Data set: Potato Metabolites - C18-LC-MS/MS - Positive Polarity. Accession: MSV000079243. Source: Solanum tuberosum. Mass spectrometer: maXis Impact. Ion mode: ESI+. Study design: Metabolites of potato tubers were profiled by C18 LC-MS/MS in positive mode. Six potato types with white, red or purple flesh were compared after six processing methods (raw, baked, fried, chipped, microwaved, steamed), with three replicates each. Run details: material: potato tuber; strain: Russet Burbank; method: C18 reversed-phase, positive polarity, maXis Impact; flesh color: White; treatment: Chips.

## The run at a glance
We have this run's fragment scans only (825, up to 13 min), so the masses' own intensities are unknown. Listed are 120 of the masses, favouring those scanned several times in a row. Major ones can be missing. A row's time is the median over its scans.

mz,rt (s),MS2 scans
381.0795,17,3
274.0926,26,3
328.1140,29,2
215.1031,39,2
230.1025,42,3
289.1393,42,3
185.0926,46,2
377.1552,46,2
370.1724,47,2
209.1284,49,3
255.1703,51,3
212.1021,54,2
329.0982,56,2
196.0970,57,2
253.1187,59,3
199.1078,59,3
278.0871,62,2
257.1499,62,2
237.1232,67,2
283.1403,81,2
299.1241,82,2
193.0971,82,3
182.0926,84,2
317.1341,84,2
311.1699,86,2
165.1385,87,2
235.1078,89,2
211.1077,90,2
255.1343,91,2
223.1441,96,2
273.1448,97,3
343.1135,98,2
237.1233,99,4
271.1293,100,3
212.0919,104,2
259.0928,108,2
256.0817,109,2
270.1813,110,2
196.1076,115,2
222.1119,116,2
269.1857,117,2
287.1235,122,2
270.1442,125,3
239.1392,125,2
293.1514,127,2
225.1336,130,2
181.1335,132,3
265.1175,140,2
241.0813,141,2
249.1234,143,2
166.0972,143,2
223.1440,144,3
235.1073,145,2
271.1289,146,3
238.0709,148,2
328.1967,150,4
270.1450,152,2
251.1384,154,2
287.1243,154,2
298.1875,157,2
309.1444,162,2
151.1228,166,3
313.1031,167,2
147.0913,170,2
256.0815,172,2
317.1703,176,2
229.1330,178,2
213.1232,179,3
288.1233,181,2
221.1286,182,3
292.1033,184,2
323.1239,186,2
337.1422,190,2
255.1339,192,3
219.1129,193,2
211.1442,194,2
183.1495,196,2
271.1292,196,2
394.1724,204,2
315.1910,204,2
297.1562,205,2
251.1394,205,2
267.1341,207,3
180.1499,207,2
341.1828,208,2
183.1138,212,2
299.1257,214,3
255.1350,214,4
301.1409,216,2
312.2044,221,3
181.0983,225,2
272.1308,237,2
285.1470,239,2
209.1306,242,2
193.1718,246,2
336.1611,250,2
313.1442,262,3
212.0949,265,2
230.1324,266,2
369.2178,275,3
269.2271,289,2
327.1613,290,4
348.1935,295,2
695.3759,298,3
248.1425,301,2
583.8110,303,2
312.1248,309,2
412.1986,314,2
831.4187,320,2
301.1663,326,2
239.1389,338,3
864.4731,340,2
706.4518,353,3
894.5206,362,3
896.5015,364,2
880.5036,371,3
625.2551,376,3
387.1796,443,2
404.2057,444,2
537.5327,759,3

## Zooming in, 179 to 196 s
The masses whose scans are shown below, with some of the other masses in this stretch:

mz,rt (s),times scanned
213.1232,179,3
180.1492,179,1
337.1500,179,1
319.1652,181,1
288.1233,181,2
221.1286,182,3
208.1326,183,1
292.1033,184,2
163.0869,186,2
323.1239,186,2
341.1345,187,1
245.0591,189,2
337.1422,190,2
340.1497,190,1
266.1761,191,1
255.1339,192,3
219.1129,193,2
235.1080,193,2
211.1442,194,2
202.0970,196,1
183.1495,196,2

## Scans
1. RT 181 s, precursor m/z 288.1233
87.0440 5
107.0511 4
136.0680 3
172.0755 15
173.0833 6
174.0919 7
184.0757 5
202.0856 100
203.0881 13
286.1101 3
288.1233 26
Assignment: C16H18NO4+; most likely C16H17NO4 as [M+H]+. No structure assigned.
Annotated peaks:
m/z 87.0440 C4H7O2+
m/z 172.0755 C11H10NO+
m/z 174.0919 C11H12NO+
m/z 184.0757 C12H10NO+
m/z 202.0856 C12H12NO2+ (loss of C4H6O2)
m/z 288.1233 precursor

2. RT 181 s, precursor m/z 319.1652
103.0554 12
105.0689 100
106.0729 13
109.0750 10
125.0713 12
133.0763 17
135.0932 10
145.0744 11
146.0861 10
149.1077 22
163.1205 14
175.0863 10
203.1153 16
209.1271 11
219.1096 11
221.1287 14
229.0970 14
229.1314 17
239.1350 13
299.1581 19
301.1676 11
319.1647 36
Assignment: Best ion formula, uncertain: C17H23N2O4+.
Annotated peaks:
m/z 103.0554 C8H7+
m/z 105.0689 C8H9+
m/z 109.0750 C6H9N2+
m/z 125.0713 C6H9N2O+
m/z 133.0763 C8H9N2+
m/z 149.1077 C9H13N2+
m/z 175.0863 C10H11N2O+
m/z 209.1271 C11H17N2O2+
m/z 221.1287 C12H17N2O2+ (loss of C5H6O2)
m/z 229.0970 C13H13N2O2+ (loss of C4H10O2)
m/z 319.1647 precursor

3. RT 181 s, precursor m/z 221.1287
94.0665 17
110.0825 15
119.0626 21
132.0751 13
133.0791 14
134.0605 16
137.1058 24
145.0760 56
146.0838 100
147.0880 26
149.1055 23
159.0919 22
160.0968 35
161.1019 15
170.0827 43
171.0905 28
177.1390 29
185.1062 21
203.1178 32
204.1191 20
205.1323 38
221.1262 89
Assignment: Precursor loses H2O to 203.1178, CO2 to 177.1390. Candidate ion formulas, none certain: C12H17N2O2+ 0.88. If right, neutral C12H16N2O2, [M+H]+. Assuming C12H17N2O2+: assigned product ions: 203.1178 C12H15N2O+, 185.1062 C12H13N2+, 177.1390 C11H17N2+, 171.0905 C11H11N2+, 159.0919 C10H11N2+, 145.0760 C9H9N2+, 134.0605 C8H8NO+. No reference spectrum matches.

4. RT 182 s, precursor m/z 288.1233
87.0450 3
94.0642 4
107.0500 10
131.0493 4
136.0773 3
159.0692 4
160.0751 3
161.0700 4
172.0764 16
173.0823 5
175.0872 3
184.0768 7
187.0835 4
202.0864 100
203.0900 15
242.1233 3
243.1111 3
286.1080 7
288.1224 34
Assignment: C16H18NO4+; most likely C16H17NO4 as [M+H]+. No structure assigned.
Annotated peaks:
m/z 107.0500 C7H7O+
m/z 131.0493 C9H7O+
m/z 172.0764 C11H10NO+
m/z 184.0768 C12H10NO+
m/z 202.0864 C12H12NO2+ (loss of C4H6O2)
m/z 288.1224 precursor

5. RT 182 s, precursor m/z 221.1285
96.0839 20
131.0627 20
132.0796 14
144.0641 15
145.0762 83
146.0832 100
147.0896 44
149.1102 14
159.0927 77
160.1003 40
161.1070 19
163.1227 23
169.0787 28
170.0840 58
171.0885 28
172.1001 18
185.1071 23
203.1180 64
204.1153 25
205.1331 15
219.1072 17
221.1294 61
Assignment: C12H17N2O2+; most likely C12H16N2O2 as [M+H]+. No structure assigned.
Annotated peaks:
m/z 132.0796 C9H10N+ (loss of C3H7NO2)
m/z 145.0762 C9H9N2+ (loss of C3H8O2)
m/z 146.0832 C9H10N2+•
m/z 159.0927 C10H11N2+ (loss of C2H6O2)
m/z 160.1003 C10H12N2+•
m/z 161.1070 C10H13N2+ (loss of C2H4O2)
m/z 163.1227 C10H15N2+ (loss of C2H2O2)
m/z 170.0840 C11H10N2+•
m/z 172.1001 C11H12N2+•
m/z 185.1071 C12H13N2+ (loss of 2 H2O)
m/z 203.1180 C12H15N2O+ (loss of H2O)
m/z 221.1294 precursor

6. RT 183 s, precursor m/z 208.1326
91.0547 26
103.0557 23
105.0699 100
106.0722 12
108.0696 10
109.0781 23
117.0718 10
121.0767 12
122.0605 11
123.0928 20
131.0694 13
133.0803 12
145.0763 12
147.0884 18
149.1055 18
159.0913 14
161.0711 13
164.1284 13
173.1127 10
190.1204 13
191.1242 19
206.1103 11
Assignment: The ion is C12H18NO2+. Some main peaks are unassigned, so the spectrum may be mixed.

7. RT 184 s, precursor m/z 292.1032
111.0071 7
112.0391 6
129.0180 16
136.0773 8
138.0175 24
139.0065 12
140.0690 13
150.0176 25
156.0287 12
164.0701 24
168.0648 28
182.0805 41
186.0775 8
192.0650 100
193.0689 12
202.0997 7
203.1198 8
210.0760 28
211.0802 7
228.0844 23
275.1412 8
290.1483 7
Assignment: C11H18NO8+; most likely C11H17NO8 as [M+H]+. No structure assigned.
Possible structures for C11H17NO8 [M+H]+ (probability):
0.10 CC(C)C(NC(=O)CC(O)(CC(=O)O)C(=O)O)C(=O)O (in silico)
0.08 CC(C)C(NC(=O)C(O)(CC(=O)O)CC(=O)O)C(=O)O (in silico)
0.82 other
Annotated peaks:
m/z 111.0071 C5H3O3+
m/z 112.0391 C5H6NO2+
m/z 129.0180 C5H5O4+
m/z 138.0175 C6H4NO3+
m/z 150.0176 C7H4NO3+
m/z 156.0287 C6H6NO4+
m/z 164.0701 C9H10NO2+
m/z 168.0648 C8H10NO3+
m/z 182.0805 C9H12NO3+
m/z 192.0650 C10H10NO3+
m/z 210.0760 C10H12NO4+

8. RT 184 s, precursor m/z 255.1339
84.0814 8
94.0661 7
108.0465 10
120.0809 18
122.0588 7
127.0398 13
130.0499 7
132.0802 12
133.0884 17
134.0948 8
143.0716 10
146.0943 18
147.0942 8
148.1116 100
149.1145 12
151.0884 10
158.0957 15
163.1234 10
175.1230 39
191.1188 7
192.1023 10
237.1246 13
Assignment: C12H19N2O4+; most likely C12H18N2O4 as [M+H]+. No structure assigned.
Annotated peaks:
m/z 84.0814 C5H10N+
m/z 94.0661 C6H8N+
m/z 120.0809 C8H10N+
m/z 122.0588 C7H8NO+
m/z 127.0398 C6H7O3+
m/z 130.0499 C5H8NO3+
m/z 132.0802 C9H10N+
m/z 133.0884 C9H11N+•
m/z 148.1116 C10H14N+
m/z 158.0957 C11H12N+
m/z 163.1234 C10H15N2+ (loss of C2H4O4)
m/z 175.1230 C11H15N2+ (loss of CH4O4)
m/z 191.1188 C11H15N2O+ (loss of CH2O2 + H2O)
m/z 192.1023 C11H14NO2+ (loss of CH5NO2)
m/z 237.1246 C12H17N2O3+ (loss of H2O)

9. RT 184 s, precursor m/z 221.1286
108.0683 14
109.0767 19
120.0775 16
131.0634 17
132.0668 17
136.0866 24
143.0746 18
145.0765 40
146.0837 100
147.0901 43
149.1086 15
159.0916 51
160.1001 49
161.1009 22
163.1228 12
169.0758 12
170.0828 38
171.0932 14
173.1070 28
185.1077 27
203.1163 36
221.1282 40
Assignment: C12H17N2O2+; most likely C12H16N2O2 as [M+H]+. No structure assigned.
Annotated peaks:
m/z 108.0683 C6H8N2+•
m/z 109.0767 C6H9N2+
m/z 132.0668 C8H8N2+•
m/z 145.0765 C9H9N2+ (loss of C3H8O2)
m/z 146.0837 C9H10N2+•
m/z 159.0916 C10H11N2+ (loss of C2H6O2)
m/z 160.1001 C10H12N2+•
m/z 163.1228 C10H15N2+ (loss of C2H2O2)
m/z 169.0758 C11H9N2+
m/z 170.0828 C11H10N2+•
m/z 173.1070 C11H13N2+ (loss of CH4O2)
m/z 185.1077 C12H13N2+ (loss of 2 H2O)
m/z 203.1163 C12H15N2O+ (loss of H2O)
m/z 221.1282 precursor

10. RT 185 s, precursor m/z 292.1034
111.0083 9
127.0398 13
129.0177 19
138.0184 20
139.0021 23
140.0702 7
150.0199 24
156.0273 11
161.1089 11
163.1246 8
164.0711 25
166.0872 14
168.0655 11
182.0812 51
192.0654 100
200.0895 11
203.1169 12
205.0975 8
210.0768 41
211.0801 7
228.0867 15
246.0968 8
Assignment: C11H18NO8+; most likely C11H17NO8 as [M+H]+. No structure assigned. Class: Carboxylic acids and derivatives.
Possible structures for C11H17NO8 [M+H]+ (probability):
0.10 CC(C)C(NC(=O)CC(O)(CC(=O)O)C(=O)O)C(=O)O (in silico)
0.08 CC(C)C(NC(=O)C(O)(CC(=O)O)CC(=O)O)C(=O)O (in silico)
0.82 other
Annotated peaks:
m/z 111.0083 C5H3O3+
m/z 127.0398 C6H7O3+
m/z 129.0177 C5H5O4+
m/z 138.0184 C6H4NO3+
m/z 140.0702 C7H10NO2+
m/z 164.0711 C9H10NO2+
m/z 166.0872 C9H12NO2+
m/z 168.0655 C8H10NO3+
m/z 182.0812 C9H12NO3+
m/z 192.0654 C10H10NO3+
m/z 210.0768 C10H12NO4+
m/z 228.0867 C10H14NO5+ (loss of CH2O2 + H2O)
m/z 246.0968 C10H16NO6+ (loss of CH2O2)

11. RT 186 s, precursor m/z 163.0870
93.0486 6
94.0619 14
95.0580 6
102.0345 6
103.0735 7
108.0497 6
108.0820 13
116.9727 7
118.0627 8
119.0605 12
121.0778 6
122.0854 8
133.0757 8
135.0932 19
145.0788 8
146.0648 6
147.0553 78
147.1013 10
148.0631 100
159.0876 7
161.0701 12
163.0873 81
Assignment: Best ion formula, uncertain: C9H11N2O+. This spectrum alone may not be enough to confirm it.
Annotated peaks:
m/z 102.0345 C7H4N+ (loss of C2H7NO)
m/z 119.0605 C7H7N2+ (loss of C2H4O)
m/z 133.0757 C8H9N2+ (loss of CH2O)
m/z 147.0553 C8H7N2O+ (loss of CH4)
m/z 148.0631 C8H8N2O+•
m/z 163.0873 precursor

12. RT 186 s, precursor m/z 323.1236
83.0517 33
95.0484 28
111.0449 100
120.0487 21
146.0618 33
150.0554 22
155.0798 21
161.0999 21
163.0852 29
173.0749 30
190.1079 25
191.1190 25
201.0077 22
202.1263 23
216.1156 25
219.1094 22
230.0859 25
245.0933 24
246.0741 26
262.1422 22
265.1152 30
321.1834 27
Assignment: Best ion formula, uncertain: C15H19N2O6+.

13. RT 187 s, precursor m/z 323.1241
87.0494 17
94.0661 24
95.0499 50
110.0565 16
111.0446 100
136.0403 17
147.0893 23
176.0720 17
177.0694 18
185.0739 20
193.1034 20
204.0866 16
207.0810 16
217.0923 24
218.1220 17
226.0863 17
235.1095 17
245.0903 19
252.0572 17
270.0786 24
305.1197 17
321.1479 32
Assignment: Best ion formula, uncertain: C15H19N2O6+. This ion alone may not settle the call.

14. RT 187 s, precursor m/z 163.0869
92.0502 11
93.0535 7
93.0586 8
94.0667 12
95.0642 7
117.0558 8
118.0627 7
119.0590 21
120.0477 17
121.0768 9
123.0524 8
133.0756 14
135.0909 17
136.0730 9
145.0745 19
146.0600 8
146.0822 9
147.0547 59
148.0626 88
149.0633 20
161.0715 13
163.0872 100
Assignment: Best ion formula, uncertain: C9H11N2O+. This ion alone may not settle the call.
Annotated peaks:
m/z 92.0502 C6H6N+ (loss of C3H5NO)
m/z 121.0768 C7H9N2+ (loss of C2H2O)
m/z 133.0756 C8H9N2+ (loss of CH2O)
m/z 146.0600 C9H8NO+ (loss of NH3)
m/z 147.0547 C8H7N2O+ (loss of CH4)
m/z 148.0626 C8H8N2O+•
m/z 163.0872 precursor

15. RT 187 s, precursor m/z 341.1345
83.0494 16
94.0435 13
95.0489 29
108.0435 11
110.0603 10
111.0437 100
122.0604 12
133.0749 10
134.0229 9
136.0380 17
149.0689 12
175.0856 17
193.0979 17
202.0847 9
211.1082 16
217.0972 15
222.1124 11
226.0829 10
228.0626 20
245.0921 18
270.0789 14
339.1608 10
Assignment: Candidate ion formulas, none certain: C15H21N2O7+ 0.29. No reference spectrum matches.

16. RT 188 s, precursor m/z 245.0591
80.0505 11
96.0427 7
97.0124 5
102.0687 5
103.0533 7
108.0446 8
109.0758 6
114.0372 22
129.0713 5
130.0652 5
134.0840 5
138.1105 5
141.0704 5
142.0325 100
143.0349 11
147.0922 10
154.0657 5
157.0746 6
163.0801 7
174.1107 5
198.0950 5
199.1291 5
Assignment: Best ion formula, uncertain: C9H13N2O4S+.
Annotated peaks:
m/z 80.0505 C5H6N+
m/z 103.0533 C8H7+
m/z 108.0446 C6H6NO+
m/z 109.0758 C6H9N2+
m/z 114.0372 C5H8NS+
m/z 130.0652 C9H8N+
m/z 142.0325 C6H8NOS+

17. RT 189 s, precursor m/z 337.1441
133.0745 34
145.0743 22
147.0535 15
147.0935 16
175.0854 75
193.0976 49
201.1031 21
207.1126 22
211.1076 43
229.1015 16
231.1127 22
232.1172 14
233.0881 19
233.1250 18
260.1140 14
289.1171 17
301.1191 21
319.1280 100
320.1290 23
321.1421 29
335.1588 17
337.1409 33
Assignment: No confident formula. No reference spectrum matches.

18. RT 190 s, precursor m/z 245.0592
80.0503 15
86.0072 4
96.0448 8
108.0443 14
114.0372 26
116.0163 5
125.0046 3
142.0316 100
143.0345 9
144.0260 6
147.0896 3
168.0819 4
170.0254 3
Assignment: C9H13N2O4S+; most likely C9H12N2O4S as [M+H]+. No structure assigned.
Possible structures for C9H12N2O4S [M+H]+ (probability):
0.10 O=C(O)CNC(=O)C1CSC2CCC(=O)N21 (in silico)
0.05 O=C(O)CNC(=O)C12CCC(=O)N1CCS2 (in silico)
0.85 other
Annotated peaks:
m/z 80.0503 C5H6N+
m/z 96.0448 C5H6NO+
m/z 108.0443 C6H6NO+
m/z 114.0372 C5H8NS+
m/z 116.0163 C4H6NOS+
m/z 142.0316 C6H8NOS+

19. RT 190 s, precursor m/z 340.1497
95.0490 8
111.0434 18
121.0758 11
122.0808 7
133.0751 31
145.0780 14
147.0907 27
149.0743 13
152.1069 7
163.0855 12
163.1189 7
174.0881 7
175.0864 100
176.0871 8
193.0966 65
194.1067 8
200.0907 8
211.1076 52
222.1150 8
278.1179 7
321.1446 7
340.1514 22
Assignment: C15H22N3O6+; most likely C15H21N3O6 as [M+H]+. No structure assigned.
Annotated peaks:
m/z 95.0490 C6H7O+
m/z 111.0434 C6H7O2+
m/z 121.0758 C7H9N2+
m/z 122.0808 C4H12NO3+
m/z 133.0751 C8H9N2+
m/z 152.1069 C9H14NO+
m/z 163.0855 C9H11N2O+
m/z 174.0881 C6H12N3O3+
m/z 175.0864 C10H11N2O+
m/z 193.0966 C10H13N2O2+
m/z 200.0907 C9H14NO4+
m/z 211.1076 C10H15N2O3+
m/z 340.1514 precursor

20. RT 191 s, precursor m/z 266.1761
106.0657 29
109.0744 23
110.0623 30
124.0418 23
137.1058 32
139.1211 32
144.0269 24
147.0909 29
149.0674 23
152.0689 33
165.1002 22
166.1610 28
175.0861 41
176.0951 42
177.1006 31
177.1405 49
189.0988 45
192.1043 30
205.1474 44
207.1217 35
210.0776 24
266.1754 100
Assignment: Best ion formula, uncertain: C15H24NO3+. Some main peaks are unassigned, so the spectrum may be mixed.

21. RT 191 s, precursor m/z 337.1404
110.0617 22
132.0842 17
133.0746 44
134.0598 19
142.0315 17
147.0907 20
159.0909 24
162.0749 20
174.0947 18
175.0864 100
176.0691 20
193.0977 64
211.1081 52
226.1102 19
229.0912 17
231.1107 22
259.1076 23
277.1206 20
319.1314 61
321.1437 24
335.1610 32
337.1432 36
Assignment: Precursor loses H2O to 319.1314, C2H4O2 to 277.1206, C6H10O5 to 175.0864, C8H13NO5 to 134.0598. No confident formula. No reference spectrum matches.

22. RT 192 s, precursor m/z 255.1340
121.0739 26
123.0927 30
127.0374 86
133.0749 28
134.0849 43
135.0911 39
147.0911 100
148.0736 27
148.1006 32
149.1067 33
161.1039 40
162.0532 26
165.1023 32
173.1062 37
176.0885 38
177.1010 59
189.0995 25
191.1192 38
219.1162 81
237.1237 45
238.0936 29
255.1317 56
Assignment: Best ion formula, uncertain: C12H19N2O4+.
Annotated peaks:
m/z 123.0927 C7H11N2+
m/z 133.0749 C8H9N2+
m/z 134.0849 C8H10N2+•
m/z 148.1006 C9H12N2+•
m/z 149.1067 C9H13N2+
m/z 165.1023 C9H13N2O+ (loss of C3H6O3)
m/z 173.1062 C11H13N2+
m/z 177.1010 C10H13N2O+ (loss of C2H6O3)
m/z 191.1192 C11H15N2O+ (loss of CH2O2 + H2O)
m/z 237.1237 C12H17N2O3+ (loss of H2O)
m/z 255.1317 precursor

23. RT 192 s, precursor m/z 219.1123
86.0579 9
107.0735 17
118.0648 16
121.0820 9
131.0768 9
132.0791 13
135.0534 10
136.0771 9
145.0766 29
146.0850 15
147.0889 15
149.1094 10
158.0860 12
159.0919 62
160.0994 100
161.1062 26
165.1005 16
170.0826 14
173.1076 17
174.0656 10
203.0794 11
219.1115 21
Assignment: C12H15N2O2+; most likely C12H14N2O2 as [M+H]+. No structure assigned.
Annotated peaks:
m/z 107.0735 C7H9N+•
m/z 118.0648 C8H8N+
m/z 145.0766 C9H9N2+ (loss of C3H6O2)
m/z 146.0850 C9H10N2+•
m/z 159.0919 C10H11N2+ (loss of C2H4O2)
m/z 160.0994 C10H12N2+•
m/z 161.1062 C10H13N2+ (loss of C2H2O2)
m/z 170.0826 C11H10N2+•
m/z 173.1076 C11H13N2+ (loss of CH2O2)
m/z 219.1115 precursor

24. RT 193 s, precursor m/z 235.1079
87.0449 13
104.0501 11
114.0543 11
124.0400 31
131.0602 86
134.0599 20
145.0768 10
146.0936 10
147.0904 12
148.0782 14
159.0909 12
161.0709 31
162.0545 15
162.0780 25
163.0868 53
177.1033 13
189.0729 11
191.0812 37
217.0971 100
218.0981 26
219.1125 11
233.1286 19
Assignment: C12H15N2O3+; most likely C12H14N2O3 as [M+H]+. No structure assigned.
Annotated peaks:
m/z 87.0449 C4H7O2+
m/z 104.0501 C7H6N+
m/z 114.0543 C5H8NO2+
m/z 124.0400 C6H6NO2+
m/z 131.0602 C8H7N2+
m/z 134.0599 C8H8NO+
m/z 145.0768 C9H9N2+ (loss of C3H6O3)
m/z 159.0909 C10H11N2+ (loss of C2H4O3)
m/z 161.0709 C9H9N2O+ (loss of C3H6O2)
m/z 162.0545 C9H8NO2+ (loss of C3H7NO)
m/z 162.0780 C9H10N2O+•
m/z 163.0868 C9H11N2O+ (loss of C3H4O2)
m/z 177.1033 C10H13N2O+ (loss of C2H2O2)
m/z 191.0812 C10H11N2O2+ (loss of C2H4O)
m/z 217.0971 C12H13N2O2+ (loss of H2O)

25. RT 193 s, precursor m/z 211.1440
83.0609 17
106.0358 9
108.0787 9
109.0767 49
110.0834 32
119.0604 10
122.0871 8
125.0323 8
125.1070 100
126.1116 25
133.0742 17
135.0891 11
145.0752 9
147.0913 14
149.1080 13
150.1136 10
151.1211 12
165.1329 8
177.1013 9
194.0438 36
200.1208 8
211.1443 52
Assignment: Best ion formula, uncertain: C11H19N2O2+. This spectrum alone may not be enough to confirm it.
Annotated peaks:
m/z 83.0609 C4H7N2+
m/z 109.0767 C6H9N2+
m/z 125.1070 C7H13N2+ (loss of C4H6O2)
m/z 145.0752 C9H9N2+
m/z 149.1080 C9H13N2+ (loss of C2H6O2)
m/z 177.1013 C10H13N2O+
m/z 211.1443 precursor

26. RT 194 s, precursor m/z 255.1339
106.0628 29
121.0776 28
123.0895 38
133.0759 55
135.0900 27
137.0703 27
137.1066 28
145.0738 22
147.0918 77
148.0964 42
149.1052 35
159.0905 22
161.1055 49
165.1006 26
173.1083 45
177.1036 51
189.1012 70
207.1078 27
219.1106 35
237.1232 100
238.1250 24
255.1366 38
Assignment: C12H19N2O4+; most likely C12H18N2O4 as [M+H]+. No structure assigned.
Annotated peaks:
m/z 133.0759 C8H9N2+
m/z 137.0703 C7H9N2O+
m/z 137.1066 C8H13N2+
m/z 148.0964 C6H14NO3+
m/z 159.0905 C10H11N2+
m/z 173.1083 C11H13N2+
m/z 189.1012 C11H13N2O+
m/z 237.1232 C12H17N2O3+ (loss of H2O)
m/z 255.1366 precursor

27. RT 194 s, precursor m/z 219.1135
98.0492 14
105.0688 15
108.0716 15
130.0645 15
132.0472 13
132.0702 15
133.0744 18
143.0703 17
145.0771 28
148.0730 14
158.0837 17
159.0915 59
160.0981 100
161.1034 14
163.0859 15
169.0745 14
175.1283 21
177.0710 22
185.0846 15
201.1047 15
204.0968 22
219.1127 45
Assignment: C12H15N2O2+; most likely C12H14N2O2 as [M+H]+. No structure assigned.

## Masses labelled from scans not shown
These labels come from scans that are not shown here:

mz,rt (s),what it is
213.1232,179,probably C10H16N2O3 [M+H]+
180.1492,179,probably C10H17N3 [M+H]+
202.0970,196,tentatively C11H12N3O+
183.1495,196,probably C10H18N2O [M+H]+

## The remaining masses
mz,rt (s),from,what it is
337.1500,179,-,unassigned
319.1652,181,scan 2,tentatively C17H23N2O4+
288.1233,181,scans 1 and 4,probably C16H17NO4 [M+H]+
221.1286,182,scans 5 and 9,probably C12H16N2O2 [M+H]+
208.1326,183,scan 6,probably C12H18NO2+ (the spectrum may be mixed)
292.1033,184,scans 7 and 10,probably C11H17NO8 [M+H]+
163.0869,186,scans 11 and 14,tentatively C9H11N2O+
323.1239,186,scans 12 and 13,tentatively C15H19N2O6+
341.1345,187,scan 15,unassigned
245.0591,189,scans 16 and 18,probably C9H12N2O4S [M+H]+
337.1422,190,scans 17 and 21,unassigned
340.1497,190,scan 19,probably C15H21N3O6 [M+H]+
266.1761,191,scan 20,tentatively C15H24NO3+ (the spectrum may be mixed)
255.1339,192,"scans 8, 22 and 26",probably C12H18N2O4 [M+H]+
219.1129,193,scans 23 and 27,probably C12H14N2O2 [M+H]+
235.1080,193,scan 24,probably C12H14N2O3 [M+H]+
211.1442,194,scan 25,tentatively C11H19N2O2+